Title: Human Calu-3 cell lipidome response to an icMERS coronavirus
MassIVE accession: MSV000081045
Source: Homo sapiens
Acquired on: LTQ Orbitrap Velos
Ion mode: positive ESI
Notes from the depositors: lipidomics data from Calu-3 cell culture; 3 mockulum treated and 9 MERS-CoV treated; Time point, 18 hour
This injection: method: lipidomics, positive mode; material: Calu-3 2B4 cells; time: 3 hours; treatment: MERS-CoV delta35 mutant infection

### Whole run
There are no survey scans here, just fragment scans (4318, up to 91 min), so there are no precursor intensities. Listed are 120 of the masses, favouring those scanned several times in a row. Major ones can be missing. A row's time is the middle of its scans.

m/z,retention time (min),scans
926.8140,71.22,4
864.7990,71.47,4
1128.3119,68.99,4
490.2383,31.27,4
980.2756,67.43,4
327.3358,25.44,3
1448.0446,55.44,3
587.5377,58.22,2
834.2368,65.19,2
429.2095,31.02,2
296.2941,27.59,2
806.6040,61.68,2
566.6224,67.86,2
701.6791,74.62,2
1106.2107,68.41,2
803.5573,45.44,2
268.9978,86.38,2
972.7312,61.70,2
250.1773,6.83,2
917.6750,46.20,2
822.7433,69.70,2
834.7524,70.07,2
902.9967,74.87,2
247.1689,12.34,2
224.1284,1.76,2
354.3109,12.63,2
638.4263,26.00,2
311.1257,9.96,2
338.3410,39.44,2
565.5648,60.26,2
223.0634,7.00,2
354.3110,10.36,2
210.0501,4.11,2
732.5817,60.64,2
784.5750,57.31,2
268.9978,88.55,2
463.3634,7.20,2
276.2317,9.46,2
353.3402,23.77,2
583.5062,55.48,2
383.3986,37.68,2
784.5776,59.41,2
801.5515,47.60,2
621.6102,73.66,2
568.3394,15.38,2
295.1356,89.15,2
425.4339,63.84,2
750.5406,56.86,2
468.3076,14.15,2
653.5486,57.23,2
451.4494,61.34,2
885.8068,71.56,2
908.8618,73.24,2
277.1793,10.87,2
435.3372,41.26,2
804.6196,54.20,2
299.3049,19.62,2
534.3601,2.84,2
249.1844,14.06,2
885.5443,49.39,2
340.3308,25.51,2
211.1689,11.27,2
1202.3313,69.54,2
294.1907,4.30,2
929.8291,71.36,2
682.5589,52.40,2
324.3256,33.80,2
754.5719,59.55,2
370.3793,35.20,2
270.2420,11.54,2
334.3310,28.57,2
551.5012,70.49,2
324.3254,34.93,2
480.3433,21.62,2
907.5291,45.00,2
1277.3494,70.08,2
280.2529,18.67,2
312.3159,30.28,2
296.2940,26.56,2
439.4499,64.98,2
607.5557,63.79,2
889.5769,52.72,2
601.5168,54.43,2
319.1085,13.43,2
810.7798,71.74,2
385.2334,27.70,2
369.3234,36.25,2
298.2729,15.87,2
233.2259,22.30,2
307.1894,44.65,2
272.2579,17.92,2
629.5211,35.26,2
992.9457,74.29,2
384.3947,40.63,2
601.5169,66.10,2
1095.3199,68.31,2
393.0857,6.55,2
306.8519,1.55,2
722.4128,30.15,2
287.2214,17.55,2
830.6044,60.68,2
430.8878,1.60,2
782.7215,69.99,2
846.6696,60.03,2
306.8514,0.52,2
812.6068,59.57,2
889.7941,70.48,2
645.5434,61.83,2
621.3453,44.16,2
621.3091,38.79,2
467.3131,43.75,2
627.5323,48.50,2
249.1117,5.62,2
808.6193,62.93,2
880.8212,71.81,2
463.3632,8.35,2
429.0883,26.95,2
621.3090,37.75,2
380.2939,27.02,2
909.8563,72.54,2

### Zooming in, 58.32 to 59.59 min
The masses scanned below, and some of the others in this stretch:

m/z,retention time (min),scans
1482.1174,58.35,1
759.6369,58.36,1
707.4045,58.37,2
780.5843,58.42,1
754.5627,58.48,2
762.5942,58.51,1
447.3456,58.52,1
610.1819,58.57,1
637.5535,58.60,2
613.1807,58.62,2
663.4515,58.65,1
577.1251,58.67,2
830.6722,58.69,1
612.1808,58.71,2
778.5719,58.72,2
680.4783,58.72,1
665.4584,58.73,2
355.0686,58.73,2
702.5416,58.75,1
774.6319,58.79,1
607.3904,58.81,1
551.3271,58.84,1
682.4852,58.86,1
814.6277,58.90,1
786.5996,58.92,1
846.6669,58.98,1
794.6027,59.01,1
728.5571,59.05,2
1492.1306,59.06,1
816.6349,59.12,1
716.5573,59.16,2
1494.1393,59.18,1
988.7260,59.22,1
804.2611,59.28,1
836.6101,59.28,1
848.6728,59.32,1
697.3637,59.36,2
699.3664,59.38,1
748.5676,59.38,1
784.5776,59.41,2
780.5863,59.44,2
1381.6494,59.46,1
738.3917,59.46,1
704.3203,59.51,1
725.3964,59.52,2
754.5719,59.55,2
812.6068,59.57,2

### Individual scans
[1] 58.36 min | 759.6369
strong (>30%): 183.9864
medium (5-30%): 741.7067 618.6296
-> Best ion formula, uncertain: C43H88N2O6P+. This scan alone may not settle the call.

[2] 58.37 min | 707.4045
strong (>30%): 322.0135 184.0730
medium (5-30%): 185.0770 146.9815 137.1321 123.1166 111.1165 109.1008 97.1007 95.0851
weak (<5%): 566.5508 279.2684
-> Small ions: 137.1321 C10H17+, 123.1166 C9H15+, 111.1165 C8H15+, 109.1008 C8H13+, 97.1007 C7H13+, 95.0851 C7H11+.

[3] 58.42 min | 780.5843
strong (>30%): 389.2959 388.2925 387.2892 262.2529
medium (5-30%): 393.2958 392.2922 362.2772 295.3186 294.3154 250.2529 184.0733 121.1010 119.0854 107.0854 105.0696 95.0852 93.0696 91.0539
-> Small ions: 121.1010 C9H13+, 119.0854 C9H11+, 107.0854 C8H11+, 105.0696 C8H9+, 95.0852 C7H11+, 93.0696 C7H9+, 91.0539 C7H7+.

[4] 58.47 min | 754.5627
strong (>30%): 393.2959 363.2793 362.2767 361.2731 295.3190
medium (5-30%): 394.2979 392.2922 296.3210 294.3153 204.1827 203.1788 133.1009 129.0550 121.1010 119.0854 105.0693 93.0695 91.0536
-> Small ions: 133.1009 C10H13+, 129.0550 C6H9O3+, 121.1010 C9H13+, 119.0854 C9H11+, 105.0693 C8H9+, 93.0695 C7H9+, 91.0536 C7H7+.

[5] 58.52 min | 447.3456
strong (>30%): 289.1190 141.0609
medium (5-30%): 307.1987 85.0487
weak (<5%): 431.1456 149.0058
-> Best ion formula, uncertain: C28H47O4+. This scan alone may not settle the call. Much of the strong signal is not assigned to this ion.

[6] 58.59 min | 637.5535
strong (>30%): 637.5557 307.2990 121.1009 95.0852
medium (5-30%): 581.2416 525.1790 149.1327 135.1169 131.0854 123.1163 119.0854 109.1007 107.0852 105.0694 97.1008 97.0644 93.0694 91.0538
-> Best ion formula, uncertain: C43H73O3+.
Peak formulas, by exact mass: 637.5557 C43H73O3+ (precursor) | 307.2990 C21H39O+ | 149.1327 C11H17+ | 135.1169 C10H15+ | 131.0854 C10H11+ | 123.1163 C9H15+ | 121.1009 C9H13+ | 119.0854 C9H11+ | 109.1007 C8H13+ | 107.0852 C8H11+ | 105.0694 C8H9+ | 97.1008 C7H13+ | 97.0644 C6H9O+ | 95.0852 C7H11+ | 93.0694 C7H9+ | 91.0538 C7H7+

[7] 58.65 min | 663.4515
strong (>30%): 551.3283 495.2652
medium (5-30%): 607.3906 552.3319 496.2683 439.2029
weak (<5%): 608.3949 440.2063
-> [M+H]+ of C42H63O4P, probably Tris(2,4-di-tert-butylphenyl)phosphate, CC(C)(C)c1ccc(OP(=O)(Oc2ccc(C(C)(C)C)cc2C(C)(C)C)Oc2ccc(C(C)(C)C)cc2C(C)(C)C)c(C(C)(C)C)c1. Estimated probability 0.84.
Chance of each structure for C42H63O4P [M+H]+: Tris(2,4-di-tert-butylphenyl)phosphate, CC(C)(C)c1ccc(OP(=O)(Oc2ccc(C(C)(C)C)cc2C(C)(C)C)Oc2ccc(C(C)(C)C)cc2C(C)(C)C)c(C(C)(C)C)c1, p=84% | not listed, p=16%
Peak formulas, by exact mass: 607.3906 C38H56O4P+ (C4H8 lost) | 551.3283 C34H48O4P+ | 495.2652 C30H40O4P+ | 439.2029 C26H32O4P+

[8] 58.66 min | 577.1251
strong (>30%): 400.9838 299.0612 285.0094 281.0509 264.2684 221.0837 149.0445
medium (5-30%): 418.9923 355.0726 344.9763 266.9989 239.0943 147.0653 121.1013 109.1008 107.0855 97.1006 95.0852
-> Small ions: 149.0445 C5H9O5+, 147.0653 C6H11O4+, 121.1013 C9H13+, 109.1008 C8H13+, 107.0855 C8H11+, 97.1006 C7H13+, 95.0852 C7H11+.

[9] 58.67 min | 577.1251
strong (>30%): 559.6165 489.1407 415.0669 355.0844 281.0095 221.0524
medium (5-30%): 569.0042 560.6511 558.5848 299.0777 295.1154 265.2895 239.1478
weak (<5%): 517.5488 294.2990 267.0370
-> Likely siloxane background ion. This scan alone may not settle the call. Estimated probability 0.93.

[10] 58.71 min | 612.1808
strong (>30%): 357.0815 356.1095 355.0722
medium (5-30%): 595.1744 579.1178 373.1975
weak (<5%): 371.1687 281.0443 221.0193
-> Likely siloxane background ion. This scan alone may not settle the call. Estimated probability 0.93.

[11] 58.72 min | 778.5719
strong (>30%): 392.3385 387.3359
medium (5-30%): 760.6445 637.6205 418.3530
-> The ion is C45H81NO7P+. This scan alone may not settle the call.

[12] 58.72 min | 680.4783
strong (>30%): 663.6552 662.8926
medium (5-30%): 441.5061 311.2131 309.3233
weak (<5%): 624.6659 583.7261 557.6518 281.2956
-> Best ion formula, uncertain: C42H67NO4P+. Another ion of the same compound would help confirm this. Much of the strong signal is not assigned to this ion.

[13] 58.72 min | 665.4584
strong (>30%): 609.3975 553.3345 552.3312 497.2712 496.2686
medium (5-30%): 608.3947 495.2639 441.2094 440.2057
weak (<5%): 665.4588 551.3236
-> Best ion formula, uncertain: C42H64O4P+. What was isolated is the M+2 isotope of that ion.

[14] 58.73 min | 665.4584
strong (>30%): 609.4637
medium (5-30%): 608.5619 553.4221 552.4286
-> Best ion formula, uncertain: C42H64O4P+. What was isolated is the M+2 isotope of that ion.

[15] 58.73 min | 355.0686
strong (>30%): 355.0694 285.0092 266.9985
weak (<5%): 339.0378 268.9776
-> Likely siloxane background ion. Estimated probability 0.95.

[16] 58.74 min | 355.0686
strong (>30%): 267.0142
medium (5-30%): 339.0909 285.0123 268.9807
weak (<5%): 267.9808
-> Likely siloxane background ion. This scan alone may not settle the call. Estimated probability 0.93.

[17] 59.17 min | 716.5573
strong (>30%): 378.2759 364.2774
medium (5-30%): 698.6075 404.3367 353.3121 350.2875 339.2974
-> The ion is C40H79NO7P+. This scan alone may not settle the call.

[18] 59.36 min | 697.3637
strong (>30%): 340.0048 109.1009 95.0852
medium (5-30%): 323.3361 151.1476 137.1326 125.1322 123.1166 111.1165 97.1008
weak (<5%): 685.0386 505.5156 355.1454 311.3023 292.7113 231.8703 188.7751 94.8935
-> Small ions: 151.1476 C11H19+, 137.1326 C10H17+, 125.1322 C9H17+, 123.1166 C9H15+, 111.1165 C8H15+, 109.1009 C8H13+, 97.1008 C7H13+, 95.0852 C7H11+.

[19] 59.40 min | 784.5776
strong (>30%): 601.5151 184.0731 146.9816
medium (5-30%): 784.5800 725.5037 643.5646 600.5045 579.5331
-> Best ion formula, uncertain: C42H84NNaO8P+. Estimated probability 0.63. Class: Glycerophospholipids.
Peak formulas, by exact mass: 784.5800 C42H84NNaO8P+ (precursor) | 601.5151 C37H70NaO4+ | 146.9816 C2H5NaO4P+

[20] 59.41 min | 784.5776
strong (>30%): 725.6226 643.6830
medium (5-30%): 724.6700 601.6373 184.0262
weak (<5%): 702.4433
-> Best ion formula, uncertain: C42H84NNaO8P+. Another ion of the same compound would help confirm this. Much of the strong signal is not assigned to this ion.

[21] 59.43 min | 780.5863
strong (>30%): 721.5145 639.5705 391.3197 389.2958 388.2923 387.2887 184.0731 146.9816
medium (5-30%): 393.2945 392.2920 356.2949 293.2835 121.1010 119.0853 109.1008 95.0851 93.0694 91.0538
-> Best ion formula, uncertain: C45H83NO7P+. This scan alone may not settle the call. Estimated probability 0.67.
Peak formulas, by exact mass: 721.5145 C42H74O7P+ (C3H9N lost) | 639.5705 C43H75O3+ | 392.2920 C20H43NO4P+ | 391.3197 C25H43O3+ | 387.2887 C25H39O3+ | 356.2949 C24H38NO+ | 293.2835 C20H37O+ | 184.0731 C5H15NO4P+ | 121.1010 C9H13+ | 119.0853 C9H11+ | 109.1008 C8H13+ | 95.0851 C7H11+ | 93.0694 C7H9+ | 91.0538 C7H7+

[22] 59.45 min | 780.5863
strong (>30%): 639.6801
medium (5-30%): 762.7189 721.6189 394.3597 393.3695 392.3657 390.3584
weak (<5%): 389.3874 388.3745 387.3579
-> Best ion formula, uncertain: C45H83NO7P+. This scan alone may not settle the call. Much of the strong signal is not assigned to this ion.

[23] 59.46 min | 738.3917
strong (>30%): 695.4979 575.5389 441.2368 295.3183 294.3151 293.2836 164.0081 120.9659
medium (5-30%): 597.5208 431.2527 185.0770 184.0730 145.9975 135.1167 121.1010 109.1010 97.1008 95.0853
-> Small ions: 135.1167 C10H15+, 121.1010 C9H13+, 109.1010 C8H13+, 97.1008 C7H13+, 95.0853 C7H11+.

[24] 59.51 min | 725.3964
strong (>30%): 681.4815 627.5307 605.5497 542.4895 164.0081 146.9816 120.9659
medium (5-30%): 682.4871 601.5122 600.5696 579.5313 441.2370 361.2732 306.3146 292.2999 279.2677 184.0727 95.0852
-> Small ions: 95.0852 C7H11+.

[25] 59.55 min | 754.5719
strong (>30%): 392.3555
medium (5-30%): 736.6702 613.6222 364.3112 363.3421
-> The ion is C43H81NO7P+. Estimated probability 0.98. Class: Glycerophospholipids. This scan alone may not settle the call.

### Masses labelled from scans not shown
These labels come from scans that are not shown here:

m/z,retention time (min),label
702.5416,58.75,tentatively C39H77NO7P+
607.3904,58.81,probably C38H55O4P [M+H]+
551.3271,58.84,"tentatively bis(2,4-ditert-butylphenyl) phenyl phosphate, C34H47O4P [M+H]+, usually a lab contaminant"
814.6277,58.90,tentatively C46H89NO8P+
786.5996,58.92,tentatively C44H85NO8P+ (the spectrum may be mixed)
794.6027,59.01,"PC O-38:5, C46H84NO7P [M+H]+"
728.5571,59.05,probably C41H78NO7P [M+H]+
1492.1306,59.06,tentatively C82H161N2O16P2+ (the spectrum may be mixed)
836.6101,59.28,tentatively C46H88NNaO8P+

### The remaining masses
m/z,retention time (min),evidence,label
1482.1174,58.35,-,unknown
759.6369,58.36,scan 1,tentatively C43H88N2O6P+
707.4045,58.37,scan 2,unknown
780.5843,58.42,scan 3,unknown
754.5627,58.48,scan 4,unknown
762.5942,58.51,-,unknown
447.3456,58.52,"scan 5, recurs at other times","tentatively C28H47O4+ (the spectrum may be mixed) (perhaps background, or a peak's tail)"
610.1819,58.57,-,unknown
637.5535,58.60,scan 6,tentatively C43H73O3+
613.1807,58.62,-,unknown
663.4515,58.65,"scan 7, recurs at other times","likely Tris(2,4-di-tert-butylphenyl)phosphate, C42H63O4P [M+H]+, usually a lab contaminant (perhaps background, or a peak's tail)"
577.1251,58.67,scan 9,probably a siloxane background ion
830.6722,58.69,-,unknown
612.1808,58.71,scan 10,probably a siloxane background ion
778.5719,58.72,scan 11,probably C45H81NO7P+
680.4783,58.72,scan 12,tentatively C42H67NO4P+ (the spectrum may be mixed)
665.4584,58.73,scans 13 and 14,perhaps an isotope peak of C42H64O4P+
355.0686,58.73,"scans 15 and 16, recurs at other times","probably a siloxane background ion (perhaps background, or a peak's tail)"
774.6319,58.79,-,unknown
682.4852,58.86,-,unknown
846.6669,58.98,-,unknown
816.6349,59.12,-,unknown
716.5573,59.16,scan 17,probably C40H79NO7P+
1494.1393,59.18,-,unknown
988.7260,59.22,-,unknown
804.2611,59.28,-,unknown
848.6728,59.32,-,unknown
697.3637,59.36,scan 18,unknown
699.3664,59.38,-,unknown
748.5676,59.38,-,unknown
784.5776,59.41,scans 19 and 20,tentatively C42H84NNaO8P+
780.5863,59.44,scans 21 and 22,tentatively C45H83NO7P+
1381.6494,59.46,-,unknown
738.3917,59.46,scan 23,unknown
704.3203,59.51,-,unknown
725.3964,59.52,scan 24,unknown
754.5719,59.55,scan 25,probably C43H81NO7P+
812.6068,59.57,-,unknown